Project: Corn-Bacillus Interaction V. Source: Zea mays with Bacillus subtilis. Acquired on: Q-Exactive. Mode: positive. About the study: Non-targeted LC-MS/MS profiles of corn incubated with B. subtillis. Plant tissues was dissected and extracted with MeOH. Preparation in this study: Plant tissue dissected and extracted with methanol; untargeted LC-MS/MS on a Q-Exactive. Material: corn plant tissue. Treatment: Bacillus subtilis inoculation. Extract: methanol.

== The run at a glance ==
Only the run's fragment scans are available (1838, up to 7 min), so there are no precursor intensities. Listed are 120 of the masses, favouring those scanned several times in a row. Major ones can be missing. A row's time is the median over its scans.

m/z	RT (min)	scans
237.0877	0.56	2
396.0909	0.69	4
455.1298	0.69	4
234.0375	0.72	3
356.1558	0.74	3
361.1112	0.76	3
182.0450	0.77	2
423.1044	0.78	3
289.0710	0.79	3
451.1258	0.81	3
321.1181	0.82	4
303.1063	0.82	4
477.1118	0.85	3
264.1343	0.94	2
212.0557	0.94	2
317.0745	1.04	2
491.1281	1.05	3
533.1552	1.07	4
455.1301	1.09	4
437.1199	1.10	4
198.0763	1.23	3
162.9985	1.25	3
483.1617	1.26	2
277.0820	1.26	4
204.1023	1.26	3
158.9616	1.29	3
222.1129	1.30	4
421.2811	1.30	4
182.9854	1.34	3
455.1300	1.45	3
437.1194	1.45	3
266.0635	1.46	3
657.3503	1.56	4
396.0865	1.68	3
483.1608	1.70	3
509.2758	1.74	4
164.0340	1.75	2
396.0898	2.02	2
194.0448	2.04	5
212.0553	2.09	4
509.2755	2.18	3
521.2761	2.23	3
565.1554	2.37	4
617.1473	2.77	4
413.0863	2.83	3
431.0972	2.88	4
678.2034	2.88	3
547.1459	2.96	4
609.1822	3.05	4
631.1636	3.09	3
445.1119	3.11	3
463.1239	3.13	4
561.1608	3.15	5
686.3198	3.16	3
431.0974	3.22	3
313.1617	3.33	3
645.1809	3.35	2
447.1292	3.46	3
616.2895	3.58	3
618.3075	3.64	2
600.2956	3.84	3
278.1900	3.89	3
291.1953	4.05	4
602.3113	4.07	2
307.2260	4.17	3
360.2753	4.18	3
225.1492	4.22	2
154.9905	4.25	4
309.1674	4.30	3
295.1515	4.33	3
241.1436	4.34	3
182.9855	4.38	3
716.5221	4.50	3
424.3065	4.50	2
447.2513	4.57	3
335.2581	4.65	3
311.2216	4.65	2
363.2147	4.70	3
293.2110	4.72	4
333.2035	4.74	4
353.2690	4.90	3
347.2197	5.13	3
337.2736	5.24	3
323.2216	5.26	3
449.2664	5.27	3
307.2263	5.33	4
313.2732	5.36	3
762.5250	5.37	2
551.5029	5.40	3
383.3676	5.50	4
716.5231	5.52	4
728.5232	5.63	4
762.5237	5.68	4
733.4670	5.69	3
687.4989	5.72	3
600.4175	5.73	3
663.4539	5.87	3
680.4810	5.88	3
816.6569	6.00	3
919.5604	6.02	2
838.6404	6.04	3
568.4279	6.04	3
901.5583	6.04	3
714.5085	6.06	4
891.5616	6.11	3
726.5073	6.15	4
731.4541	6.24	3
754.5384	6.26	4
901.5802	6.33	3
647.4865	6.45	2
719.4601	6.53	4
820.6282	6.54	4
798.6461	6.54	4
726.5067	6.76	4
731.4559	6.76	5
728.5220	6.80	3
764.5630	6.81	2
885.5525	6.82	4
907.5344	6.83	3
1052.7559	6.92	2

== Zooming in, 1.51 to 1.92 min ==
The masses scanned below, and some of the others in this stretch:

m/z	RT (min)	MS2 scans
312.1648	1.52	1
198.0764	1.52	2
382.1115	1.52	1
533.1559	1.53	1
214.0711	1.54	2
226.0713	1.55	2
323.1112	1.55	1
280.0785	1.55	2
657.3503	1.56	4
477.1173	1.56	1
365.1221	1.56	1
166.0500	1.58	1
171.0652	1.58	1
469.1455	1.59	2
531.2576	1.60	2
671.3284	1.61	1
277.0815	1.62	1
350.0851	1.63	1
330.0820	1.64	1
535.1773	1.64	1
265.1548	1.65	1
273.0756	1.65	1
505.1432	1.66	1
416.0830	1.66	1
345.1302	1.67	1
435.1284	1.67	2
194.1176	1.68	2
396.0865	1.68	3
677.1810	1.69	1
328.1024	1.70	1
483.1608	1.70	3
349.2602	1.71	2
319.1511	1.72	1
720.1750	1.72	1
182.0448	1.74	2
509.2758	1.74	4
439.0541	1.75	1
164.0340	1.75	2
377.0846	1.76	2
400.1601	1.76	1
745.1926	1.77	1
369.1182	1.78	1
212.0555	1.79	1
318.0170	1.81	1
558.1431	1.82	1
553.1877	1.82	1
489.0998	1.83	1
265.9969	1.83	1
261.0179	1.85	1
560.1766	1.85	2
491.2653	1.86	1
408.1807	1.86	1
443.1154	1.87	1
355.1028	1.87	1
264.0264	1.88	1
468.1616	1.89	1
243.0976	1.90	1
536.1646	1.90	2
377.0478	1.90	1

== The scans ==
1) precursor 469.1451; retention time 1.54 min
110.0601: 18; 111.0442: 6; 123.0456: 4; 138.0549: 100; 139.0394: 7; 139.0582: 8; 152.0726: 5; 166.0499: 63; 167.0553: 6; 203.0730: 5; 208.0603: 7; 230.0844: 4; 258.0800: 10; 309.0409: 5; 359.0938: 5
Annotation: Likely metal adduct ion.

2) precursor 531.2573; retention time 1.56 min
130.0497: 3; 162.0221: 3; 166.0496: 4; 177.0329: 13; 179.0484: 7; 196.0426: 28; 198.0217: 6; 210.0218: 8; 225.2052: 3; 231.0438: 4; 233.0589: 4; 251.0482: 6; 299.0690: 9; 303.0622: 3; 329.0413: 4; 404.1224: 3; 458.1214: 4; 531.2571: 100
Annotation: Ion C28H36N4NaO5+, likely [M+Na]+ of C28H36N4O5; structure open. This ion alone may not settle the call.
Peak formulas, by exact mass:
m/z 531.2571 C28H36N4NaO5+ (precursor)
m/z 404.1224 C20H19N3NaO5+
m/z 329.0413 C18H10NaO5+
m/z 303.0622 C17H12NaO4+
m/z 299.0690 C18H12NaO3+
m/z 233.0589 C16H9O2+
m/z 225.2052 C10H26N4Na+
m/z 179.0484 C13H7O+
m/z 166.0496 C8H8NO3+
m/z 130.0497 C5H8NO3+

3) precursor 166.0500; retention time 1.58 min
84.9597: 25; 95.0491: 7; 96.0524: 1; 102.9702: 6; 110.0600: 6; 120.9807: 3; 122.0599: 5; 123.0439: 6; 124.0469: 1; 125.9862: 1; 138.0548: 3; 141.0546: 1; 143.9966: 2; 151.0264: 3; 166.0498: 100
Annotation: The ion is C8H8NO3+. Possibly formed in the source.

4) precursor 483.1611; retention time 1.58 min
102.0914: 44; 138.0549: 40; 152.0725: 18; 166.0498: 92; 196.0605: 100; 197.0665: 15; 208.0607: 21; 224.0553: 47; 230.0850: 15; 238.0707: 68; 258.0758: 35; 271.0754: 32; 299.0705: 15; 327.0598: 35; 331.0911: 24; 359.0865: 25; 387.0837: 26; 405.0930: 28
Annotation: Small ions: 138.0549 C7H8NO2+, 102.0914 C5H12NO+. No formula scored well. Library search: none.

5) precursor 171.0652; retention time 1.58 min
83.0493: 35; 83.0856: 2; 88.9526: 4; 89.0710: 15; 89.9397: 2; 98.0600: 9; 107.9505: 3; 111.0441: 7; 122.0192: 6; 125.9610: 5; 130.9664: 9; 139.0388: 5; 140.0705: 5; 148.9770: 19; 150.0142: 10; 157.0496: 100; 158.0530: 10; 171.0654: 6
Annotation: Ion C8H11O4+, likely [M+H]+ of C8H10O4; structure open.
Peak formulas, by exact mass:
m/z 171.0654 C8H11O4+ (precursor)
m/z 157.0496 C7H9O4+ loss of CH2
m/z 139.0388 C7H7O3+ loss of CH4O
m/z 111.0441 C6H7O2+ loss of C2H4O2
m/z 83.0493 C5H7O+ loss of C3H4O3

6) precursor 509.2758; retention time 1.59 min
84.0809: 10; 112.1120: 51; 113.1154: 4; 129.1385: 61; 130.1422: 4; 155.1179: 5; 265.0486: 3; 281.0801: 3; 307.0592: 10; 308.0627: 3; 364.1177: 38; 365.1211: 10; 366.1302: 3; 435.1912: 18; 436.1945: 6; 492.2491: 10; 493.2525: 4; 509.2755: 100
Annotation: Ion C28H37N4O5+, likely [M+H]+ of C28H36N4O5; structure open.
Peak formulas, by exact mass:
m/z 509.2755 C28H37N4O5+ (precursor)
m/z 492.2491 C28H34N3O5+ loss of NH3
m/z 435.1912 C25H27N2O5+ loss of C3H10N2
m/z 364.1177 C21H18NO5+
m/z 281.0801 C17H13O4+
m/z 155.1179 C8H15N2O+
m/z 129.1385 C7H17N2+
m/z 112.1120 C7H14N+
m/z 84.0809 C5H10N+

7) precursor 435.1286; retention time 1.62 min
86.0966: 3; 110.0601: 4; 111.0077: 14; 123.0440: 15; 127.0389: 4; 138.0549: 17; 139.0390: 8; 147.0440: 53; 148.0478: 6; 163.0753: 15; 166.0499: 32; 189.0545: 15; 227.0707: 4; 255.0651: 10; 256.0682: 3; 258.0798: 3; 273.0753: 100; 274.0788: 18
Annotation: Ion C21H23O10+, likely [M+H]+ of C21H22O10; structure open.
Peak formulas, by exact mass:
m/z 273.0753 C15H13O5+
m/z 255.0651 C15H11O4+
m/z 189.0545 C11H9O3+
m/z 163.0753 C10H11O2+
m/z 147.0440 C9H7O2+
m/z 139.0390 C7H7O3+
m/z 127.0389 C6H7O3+
m/z 123.0440 C7H7O2+
m/z 111.0077 C5H3O3+

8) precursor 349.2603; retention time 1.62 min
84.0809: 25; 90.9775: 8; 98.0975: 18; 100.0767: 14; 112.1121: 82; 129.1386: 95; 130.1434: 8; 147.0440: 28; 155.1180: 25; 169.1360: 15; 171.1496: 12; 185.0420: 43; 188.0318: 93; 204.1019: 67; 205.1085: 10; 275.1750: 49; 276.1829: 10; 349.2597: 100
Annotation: Small ions: 171.1496 C9H19N2O+, 155.1180 C8H15N2O+, 129.1386 C7H17N2+, 112.1121 C7H14N+, 84.0809 C5H10N+. Possible markers: 84.0809 (lysine or pipecolate immonium). No formula scored well. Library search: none.

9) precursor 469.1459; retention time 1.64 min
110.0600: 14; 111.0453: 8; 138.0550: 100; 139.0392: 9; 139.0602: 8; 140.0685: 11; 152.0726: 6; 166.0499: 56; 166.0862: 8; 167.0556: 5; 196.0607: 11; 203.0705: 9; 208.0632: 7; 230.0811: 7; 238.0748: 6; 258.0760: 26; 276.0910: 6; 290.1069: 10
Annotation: Small ions: 139.0392 C7H7O3+, 138.0550 C7H8NO2+, 110.0600 C6H8NO+. No formula scored well. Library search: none.

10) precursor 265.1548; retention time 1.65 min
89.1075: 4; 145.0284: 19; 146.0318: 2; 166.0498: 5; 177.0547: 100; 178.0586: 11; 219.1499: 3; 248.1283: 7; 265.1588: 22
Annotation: C14H20N2O3, seen as [M+H]+. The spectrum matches Feruloylputrescine, C(=CC(=O)NCCCCN)c1ccc(O)c(OC)c1 (MSI level 2). Belongs to Phenylpropanoids and polyketides / Cinnamic acids and derivatives.
Peak formulas, by exact mass:
m/z 248.1283 C14H18NO3+ loss of NH3
m/z 177.0547 C10H9O3+ feruloyl acylium
m/z 145.0284 C9H5O2+
m/z 89.1075 C4H13N2+ from *NCCCCN

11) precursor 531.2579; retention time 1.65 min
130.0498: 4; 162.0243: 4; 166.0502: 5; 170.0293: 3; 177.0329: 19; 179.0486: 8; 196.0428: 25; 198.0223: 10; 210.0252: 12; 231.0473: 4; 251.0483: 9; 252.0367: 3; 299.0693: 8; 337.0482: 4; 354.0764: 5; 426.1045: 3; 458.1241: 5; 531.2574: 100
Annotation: The ion is C28H36N4NaO5+. This ion alone may not settle the call.

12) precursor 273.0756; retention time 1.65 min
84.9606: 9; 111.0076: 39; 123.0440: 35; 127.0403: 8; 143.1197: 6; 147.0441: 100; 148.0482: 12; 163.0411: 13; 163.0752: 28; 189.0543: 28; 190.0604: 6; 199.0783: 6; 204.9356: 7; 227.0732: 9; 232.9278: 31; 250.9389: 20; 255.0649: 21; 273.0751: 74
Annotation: Ion C15H13O5+, likely [M+H]+ of C15H12O5; structure open.
Peak formulas, by exact mass:
m/z 273.0751 C15H13O5+ (precursor)
m/z 255.0649 C15H11O4+ loss of H2O
m/z 189.0543 C11H9O3+ loss of C4H4O2
m/z 147.0441 C9H7O2+
m/z 123.0440 C7H7O2+
m/z 111.0076 C5H3O3+

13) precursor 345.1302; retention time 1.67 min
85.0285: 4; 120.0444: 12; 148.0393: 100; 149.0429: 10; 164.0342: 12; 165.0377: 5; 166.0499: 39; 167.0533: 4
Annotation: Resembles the [M+NH4]+ spectrum of 3-[4-[(2S,3R,4S,5S,6R)-3,4,5-trihydroxy-6-(hydroxymethyl)oxan-2-yl]oxyphenyl]prop-2-enoic acid (O=C(O)C=Cc1ccc(OC2OC(CO)C(O)C(O)C2O)cc1, m/z 344.1340); the precursor differs by +N -CH. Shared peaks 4, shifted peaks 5. Likely C14H17NO8, observed as [M+NH4]+. The formula is firmer than the structure.
Peak formulas, by exact mass:
m/z 166.0499 C8H8NO3+
m/z 148.0393 C8H6NO2+
m/z 120.0444 C7H6NO+
m/z 85.0285 C4H5O2+

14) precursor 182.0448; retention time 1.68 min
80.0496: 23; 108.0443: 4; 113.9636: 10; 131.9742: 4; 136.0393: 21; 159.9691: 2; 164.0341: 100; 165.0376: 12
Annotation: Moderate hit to DIBOA, O=C1C(O)Oc2ccccc2N1O; C8H7NO4 as [M+H]+. The formula is firmer than the structure. Belongs to Organoheterocyclic compounds > Benzoxazines.
Peak formulas, by exact mass:
m/z 164.0341 C8H6NO3+ loss of H2O
m/z 136.0393 C7H6NO2+ loss of CH2O2
m/z 108.0443 C6H6NO+ loss of C2H2O3
m/z 80.0496 C5H6N+

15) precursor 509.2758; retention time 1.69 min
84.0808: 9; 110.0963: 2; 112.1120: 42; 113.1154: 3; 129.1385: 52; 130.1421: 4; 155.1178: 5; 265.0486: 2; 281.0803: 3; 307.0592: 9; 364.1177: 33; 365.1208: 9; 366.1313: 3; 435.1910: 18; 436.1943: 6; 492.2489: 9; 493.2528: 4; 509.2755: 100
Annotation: Ion C28H37N4O5+, likely [M+H]+ of C28H36N4O5; structure open.
Peak formulas, by exact mass:
m/z 509.2755 C28H37N4O5+ (precursor)
m/z 492.2489 C28H34N3O5+ loss of NH3
m/z 435.1910 C25H27N2O5+ loss of C3H10N2
m/z 364.1177 C21H18NO5+
m/z 281.0803 C17H13O4+
m/z 155.1178 C8H15N2O+
m/z 129.1385 C7H17N2+
m/z 112.1120 C7H14N+
m/z 84.0808 C5H10N+

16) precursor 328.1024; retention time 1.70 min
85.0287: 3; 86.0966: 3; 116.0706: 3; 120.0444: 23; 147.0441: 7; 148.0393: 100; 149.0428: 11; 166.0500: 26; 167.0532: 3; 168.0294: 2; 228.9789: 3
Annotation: Appears at about the same time as scan 13, and together they fit one molecule, C14H17NO8, as [M+NH4]+ there and [M+H]+ here. The ion is then C14H18NO8+.
Peak formulas, by exact mass:
m/z 166.0500 C8H8NO3+
m/z 148.0393 C8H6NO2+
m/z 147.0441 C9H7O2+
m/z 120.0444 C7H6NO+
Candidates for C14H17NO8 [M+H]+, with the chance of each:
HBOA + O-Hex, O=C1Nc2ccccc2OC1OC1OC(CO)C(O)C(O)C1O (0.37)
O=C1Oc2ccccc2NC1OC1OC(CO)C(O)C(O)C1O (0.11)
other (0.52)

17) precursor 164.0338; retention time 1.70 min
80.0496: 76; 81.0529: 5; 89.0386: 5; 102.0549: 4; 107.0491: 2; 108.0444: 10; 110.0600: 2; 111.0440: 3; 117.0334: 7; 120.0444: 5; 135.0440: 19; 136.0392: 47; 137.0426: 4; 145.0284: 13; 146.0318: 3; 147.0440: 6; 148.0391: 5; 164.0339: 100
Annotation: Comes out with scan 14, and the two masses fit one molecule, C8H7NO4, as [M+H]+ there and [M+H-H2O]+ here. So this ion is probably C8H6NO3+.
Peak formulas, by exact mass:
m/z 164.0339 C8H6NO3+ (precursor)
m/z 136.0392 C7H6NO2+ loss of CO
m/z 120.0444 C7H6NO+ loss of CO2
m/z 108.0444 C6H6NO+ loss of C2O2
m/z 89.0386 C7H5+ loss of CHNO3
m/z 80.0496 C5H6N+ loss of C3O3
Candidates for C8H5NO3 [M+H]+, with the chance of each:
O=c1[nH]c2ccccc2oc1=O (0.15)
O=C1Oc2ccccc2C1=NO (in silico) (0.04)
other (0.81)

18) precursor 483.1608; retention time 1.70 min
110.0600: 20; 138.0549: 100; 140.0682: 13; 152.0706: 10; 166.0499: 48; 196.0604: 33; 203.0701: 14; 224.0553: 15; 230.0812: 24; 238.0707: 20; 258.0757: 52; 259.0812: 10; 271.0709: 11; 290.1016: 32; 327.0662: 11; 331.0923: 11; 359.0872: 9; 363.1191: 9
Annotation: Tentative composition C21H27N2O11+.
Peak formulas, by exact mass:
m/z 363.1191 C17H19N2O7+
m/z 331.0923 C16H15N2O6+
m/z 327.0662 C9H15N2O11+
m/z 290.1016 C15H16NO5+
m/z 271.0709 C14H11N2O4+
m/z 258.0757 C14H12NO4+
m/z 238.0707 C11H12NO5+
m/z 230.0812 C13H12NO3+
m/z 224.0553 C10H10NO5+
m/z 203.0701 C12H11O3+
m/z 196.0604 C9H10NO4+
m/z 166.0499 C8H8NO3+
m/z 152.0706 C8H10NO2+
m/z 138.0549 C7H8NO2+
m/z 110.0600 C6H8NO+

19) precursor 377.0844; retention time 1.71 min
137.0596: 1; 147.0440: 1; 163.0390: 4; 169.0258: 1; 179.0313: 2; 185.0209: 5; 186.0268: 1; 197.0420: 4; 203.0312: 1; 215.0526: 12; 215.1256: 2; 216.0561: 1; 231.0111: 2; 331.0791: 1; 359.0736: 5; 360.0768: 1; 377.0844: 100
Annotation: [M+Na]+ of Chlorogenic Acid (C16H18O9); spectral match. C1(O)C(O)CC(O)(C(=O)O)CC1OC(=O)C=Cc1ccc(O)c(O)c1 The spectrum does not separate it from Cryptochlorogenic acid (O=C(C=Cc1ccc(O)c(O)c1)OC1C(O)CC(O)(C(=O)O)CC1O). Class: Organooxygen compounds.
Peak formulas, by exact mass:
m/z 377.0844 C16H18NaO9+ (precursor)
m/z 359.0736 C16H16NaO8+ loss of H2O
m/z 215.0526 C7H12NaO6+
m/z 197.0420 C7H10NaO5+
m/z 185.0209 C9H6NaO3+
m/z 179.0313 C7H8NaO4+
m/z 163.0390 C9H7O3+

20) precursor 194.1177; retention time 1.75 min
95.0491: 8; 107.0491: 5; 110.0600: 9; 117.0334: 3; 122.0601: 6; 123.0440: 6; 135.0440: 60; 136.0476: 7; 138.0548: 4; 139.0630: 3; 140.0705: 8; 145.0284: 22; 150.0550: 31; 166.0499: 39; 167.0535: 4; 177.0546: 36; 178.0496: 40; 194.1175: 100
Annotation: Tentative composition C11H16NO2+.

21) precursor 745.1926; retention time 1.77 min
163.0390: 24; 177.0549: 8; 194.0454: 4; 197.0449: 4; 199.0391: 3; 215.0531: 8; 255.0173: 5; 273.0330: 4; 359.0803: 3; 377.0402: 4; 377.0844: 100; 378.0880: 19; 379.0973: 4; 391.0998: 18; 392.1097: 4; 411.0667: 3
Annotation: Ion C33H38NaO18+, likely [M+Na]+ of C33H38O18; structure open. Likely class: Organooxygen compounds.
Peak formulas, by exact mass:
m/z 391.0998 C17H20NaO9+
m/z 377.0844 C16H18NaO9+
m/z 215.0531 C7H12NaO6+
m/z 177.0549 C10H9O3+
m/z 163.0390 C9H7O3+

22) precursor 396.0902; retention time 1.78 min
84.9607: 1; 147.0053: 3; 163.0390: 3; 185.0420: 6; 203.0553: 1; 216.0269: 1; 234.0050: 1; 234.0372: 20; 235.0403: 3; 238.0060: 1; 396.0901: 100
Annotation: [M+Na]+ of C15H19NO10; probably DIMBOA + O-Hex, COc1ccc2c(c1)OC(OC1OC(CO)C(O)C(O)C1O)C(=O)N2O or a near isomer.
Peak formulas, by exact mass:
m/z 396.0901 C15H19NNaO10+ (precursor)
m/z 234.0372 C9H9NNaO5+
m/z 216.0269 C9H7NNaO4+
m/z 185.0420 C6H10NaO5+
m/z 163.0390 C9H7O3+
m/z 147.0053 C6H4NaO3+

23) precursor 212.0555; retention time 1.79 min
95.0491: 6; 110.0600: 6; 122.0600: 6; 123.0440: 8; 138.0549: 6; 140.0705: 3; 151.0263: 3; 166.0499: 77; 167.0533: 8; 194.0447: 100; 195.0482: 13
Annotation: The ion is C9H10NO5+. Likely class: Benzoxazines.
Peak formulas, by exact mass:
m/z 194.0447 C9H8NO4+ loss of H2O
m/z 166.0499 C8H8NO3+ loss of CH2O2
m/z 138.0549 C7H8NO2+ loss of C2H2O3
m/z 123.0440 C7H7O2+ loss of C2H3NO3
m/z 122.0600 C7H8NO+ loss of C2H2O4
m/z 110.0600 C6H8NO+
m/z 95.0491 C6H7O+

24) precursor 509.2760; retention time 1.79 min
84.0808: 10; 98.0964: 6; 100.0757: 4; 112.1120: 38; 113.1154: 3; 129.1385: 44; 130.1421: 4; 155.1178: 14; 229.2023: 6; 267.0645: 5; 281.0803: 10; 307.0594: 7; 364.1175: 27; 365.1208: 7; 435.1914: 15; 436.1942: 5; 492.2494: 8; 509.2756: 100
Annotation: Ion C28H37N4O5+, likely [M+H]+ of C28H36N4O5; structure open.
Peak formulas, by exact mass:
m/z 509.2756 C28H37N4O5+ (precursor)
m/z 492.2494 C28H34N3O5+ loss of NH3
m/z 435.1914 C25H27N2O5+ loss of C3H10N2
m/z 364.1175 C21H18NO5+
m/z 307.0594 C18H11O5+
m/z 281.0803 C17H13O4+
m/z 267.0645 C16H11O4+
m/z 229.2023 C11H25N4O+
m/z 155.1178 C8H15N2O+
m/z 129.1385 C7H17N2+
m/z 112.1120 C7H14N+
m/z 100.0757 C5H10NO+
m/z 98.0964 C6H12N+
m/z 84.0808 C5H10N+

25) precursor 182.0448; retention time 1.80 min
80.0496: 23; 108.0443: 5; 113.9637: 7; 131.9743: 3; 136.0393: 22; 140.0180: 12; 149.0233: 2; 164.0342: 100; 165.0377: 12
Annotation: Tentative: DIBOA (C8H7NO4, [M+H]+), O=C1C(O)Oc2ccccc2N1O, or a close isomer. Class: Benzoxazines.
Peak formulas, by exact mass:
m/z 164.0342 C8H6NO3+ loss of H2O
m/z 136.0393 C7H6NO2+ loss of CH2O2
m/z 108.0443 C6H6NO+ loss of C2H2O3
m/z 80.0496 C5H6N+

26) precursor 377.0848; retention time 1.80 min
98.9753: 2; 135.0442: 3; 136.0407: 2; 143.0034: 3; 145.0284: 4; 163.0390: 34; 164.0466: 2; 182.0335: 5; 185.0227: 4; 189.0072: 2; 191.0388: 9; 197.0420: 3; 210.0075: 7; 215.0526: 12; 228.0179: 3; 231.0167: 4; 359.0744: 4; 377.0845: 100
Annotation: Tentatively Chlorogenic Acid, O=C(C=Cc1ccc(O)c(O)c1)OC1CC(O)(C(=O)O)CC(O)C1O or a related isomer (C16H18O9, [M+Na]+).
Peak formulas, by exact mass:
m/z 377.0845 C16H18NaO9+ (precursor)
m/z 359.0744 C16H16NaO8+ loss of H2O
m/z 215.0526 C7H12NaO6+
m/z 197.0420 C7H10NaO5+
m/z 182.0335 C10H7NaO2+•
m/z 163.0390 C9H7O3+
m/z 145.0284 C9H5O2+
m/z 135.0442 C8H7O2+

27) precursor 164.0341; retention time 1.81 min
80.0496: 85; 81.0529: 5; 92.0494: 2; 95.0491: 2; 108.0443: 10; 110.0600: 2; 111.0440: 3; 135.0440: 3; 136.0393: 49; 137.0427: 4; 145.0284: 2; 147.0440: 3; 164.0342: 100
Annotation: Elutes with scan 14, and the two masses fit one molecule, C8H7NO4, as [M+H]+ there and [M+H-H2O]+ here. So this ion is probably C8H6NO3+.
Peak formulas, by exact mass:
m/z 164.0342 C8H6NO3+ (precursor)
m/z 136.0393 C7H6NO2+ loss of CO
m/z 108.0443 C6H6NO+ loss of C2O2
m/z 80.0496 C5H6N+ loss of C3O3
Candidates for C8H5NO3 [M+H]+, with the chance of each:
O=c1[nH]c2ccccc2oc1=O (0.15)
O=C1Oc2ccccc2C1=NO (in silico) (0.04)
other (0.81)

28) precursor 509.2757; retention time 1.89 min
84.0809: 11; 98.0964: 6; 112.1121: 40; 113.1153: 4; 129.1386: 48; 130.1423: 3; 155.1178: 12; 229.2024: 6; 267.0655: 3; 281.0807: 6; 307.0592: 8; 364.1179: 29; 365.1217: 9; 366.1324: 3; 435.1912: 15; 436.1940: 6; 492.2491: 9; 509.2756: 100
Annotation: Ion C28H37N4O5+, likely [M+H]+ of C28H36N4O5; structure open.
Peak formulas, by exact mass:
m/z 509.2756 C28H37N4O5+ (precursor)
m/z 492.2491 C28H34N3O5+ loss of NH3
m/z 435.1912 C25H27N2O5+ loss of C3H10N2
m/z 364.1179 C21H18NO5+
m/z 281.0807 C17H13O4+
m/z 267.0655 C16H11O4+
m/z 229.2024 C11H25N4O+
m/z 155.1178 C8H15N2O+
m/z 129.1386 C7H17N2+
m/z 112.1121 C7H14N+
m/z 98.0964 C6H12N+
m/z 84.0809 C5H10N+

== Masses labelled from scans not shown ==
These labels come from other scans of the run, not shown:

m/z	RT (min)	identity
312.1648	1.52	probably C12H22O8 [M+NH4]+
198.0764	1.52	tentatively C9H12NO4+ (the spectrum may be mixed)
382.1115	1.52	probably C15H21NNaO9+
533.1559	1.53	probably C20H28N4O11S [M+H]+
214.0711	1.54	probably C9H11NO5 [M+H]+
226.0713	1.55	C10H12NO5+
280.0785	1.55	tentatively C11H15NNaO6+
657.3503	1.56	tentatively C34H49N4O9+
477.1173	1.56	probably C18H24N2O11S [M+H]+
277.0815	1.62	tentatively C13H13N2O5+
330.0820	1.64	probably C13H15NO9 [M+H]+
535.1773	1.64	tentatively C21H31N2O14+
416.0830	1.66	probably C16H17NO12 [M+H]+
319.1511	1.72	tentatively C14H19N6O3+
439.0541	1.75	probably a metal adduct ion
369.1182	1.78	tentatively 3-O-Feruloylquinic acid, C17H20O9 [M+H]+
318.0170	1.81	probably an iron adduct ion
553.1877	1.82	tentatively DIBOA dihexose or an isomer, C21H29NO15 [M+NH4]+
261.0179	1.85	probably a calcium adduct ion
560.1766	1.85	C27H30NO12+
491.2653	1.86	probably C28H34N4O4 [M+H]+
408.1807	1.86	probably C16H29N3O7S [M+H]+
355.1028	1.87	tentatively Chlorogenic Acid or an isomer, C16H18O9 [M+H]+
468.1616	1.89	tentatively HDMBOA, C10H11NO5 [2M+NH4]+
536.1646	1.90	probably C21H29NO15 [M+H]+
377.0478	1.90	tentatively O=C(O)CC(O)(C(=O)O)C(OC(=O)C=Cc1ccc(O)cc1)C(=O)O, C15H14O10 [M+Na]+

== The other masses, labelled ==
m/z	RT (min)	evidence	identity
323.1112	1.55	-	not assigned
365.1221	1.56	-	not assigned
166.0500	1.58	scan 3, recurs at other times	probably C8H8NO3+ (perhaps background, or a peak's tail)
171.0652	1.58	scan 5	probably C8H10O4 [M+H]+
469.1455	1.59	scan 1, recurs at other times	probably a metal adduct ion (perhaps background, or a peak's tail)
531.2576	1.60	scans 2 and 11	probably C28H36N4O5 [M+Na]+
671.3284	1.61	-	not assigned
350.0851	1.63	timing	probably [M+Na]+ of the molecule that gives 328.1024 (C14H17NO8)
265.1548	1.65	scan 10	putatively Feruloylputrescine, C14H20N2O3 [M+H]+
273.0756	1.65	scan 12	probably C15H12O5 [M+H]+
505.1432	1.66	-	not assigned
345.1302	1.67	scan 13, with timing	probably [M+NH4]+ of the molecule that gives 328.1024 (C14H17NO8)
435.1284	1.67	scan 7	probably C21H22O10 [M+H]+
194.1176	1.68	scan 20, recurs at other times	tentatively C11H16NO2+ (perhaps background, or a peak's tail)
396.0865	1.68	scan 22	likely DIMBOA + O-Hex or an isomer, C15H19NO10 [M+Na]+
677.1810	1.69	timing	probably [2M+Na]+ of the molecule that gives 328.1024 (C14H17NO8)
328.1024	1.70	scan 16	probably C14H17NO8 [M+H]+
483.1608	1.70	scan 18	tentatively C21H27N2O11+
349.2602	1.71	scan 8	not assigned
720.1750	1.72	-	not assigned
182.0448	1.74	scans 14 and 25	tentatively DIBOA or an isomer, C8H7NO4 [M+H]+
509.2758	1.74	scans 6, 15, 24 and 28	probably C28H36N4O5 [M+H]+
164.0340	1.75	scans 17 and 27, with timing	probably [M+H-H2O]+ of the molecule that gives 182.0448 (tentatively DIBOA or an isomer)
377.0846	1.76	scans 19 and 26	putatively Chlorogenic Acid or an isomer, C16H18O9 [M+Na]+
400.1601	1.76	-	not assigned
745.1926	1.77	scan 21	probably C33H38O18 [M+Na]+
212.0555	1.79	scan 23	C9H10NO5+
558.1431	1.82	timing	probably [M+Na]+ of the molecule that gives 553.1877 (tentatively DIBOA dihexose or an isomer)
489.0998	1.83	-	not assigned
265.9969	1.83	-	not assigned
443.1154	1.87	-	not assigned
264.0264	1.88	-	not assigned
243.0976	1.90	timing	probably [M+NH4]+ of the molecule that gives 468.1616 (tentatively HDMBOA)

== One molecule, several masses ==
- At 1.70 min, 4 masses probably come from one molecule, C14H17NO8: 328.1024 [M+H]+, 350.0851 [M+Na]+, 345.1302 [M+NH4]+ and 677.1810 [2M+Na]+.
- At 1.74 min, 2 masses probably come from one molecule, tentatively DIBOA or an isomer (C8H7NO4): 182.0448 [M+H]+ and 164.0340 [M+H-H2O]+.
- At 1.82 min, 2 masses probably come from one molecule, tentatively DIBOA dihexose or an isomer (C21H29NO15): 553.1877 [M+NH4]+ and 558.1431 [M+Na]+.
- At 1.89 min, 2 masses probably come from one molecule, tentatively HDMBOA (C10H11NO5): 468.1616 [2M+NH4]+ and 243.0976 [M+NH4]+.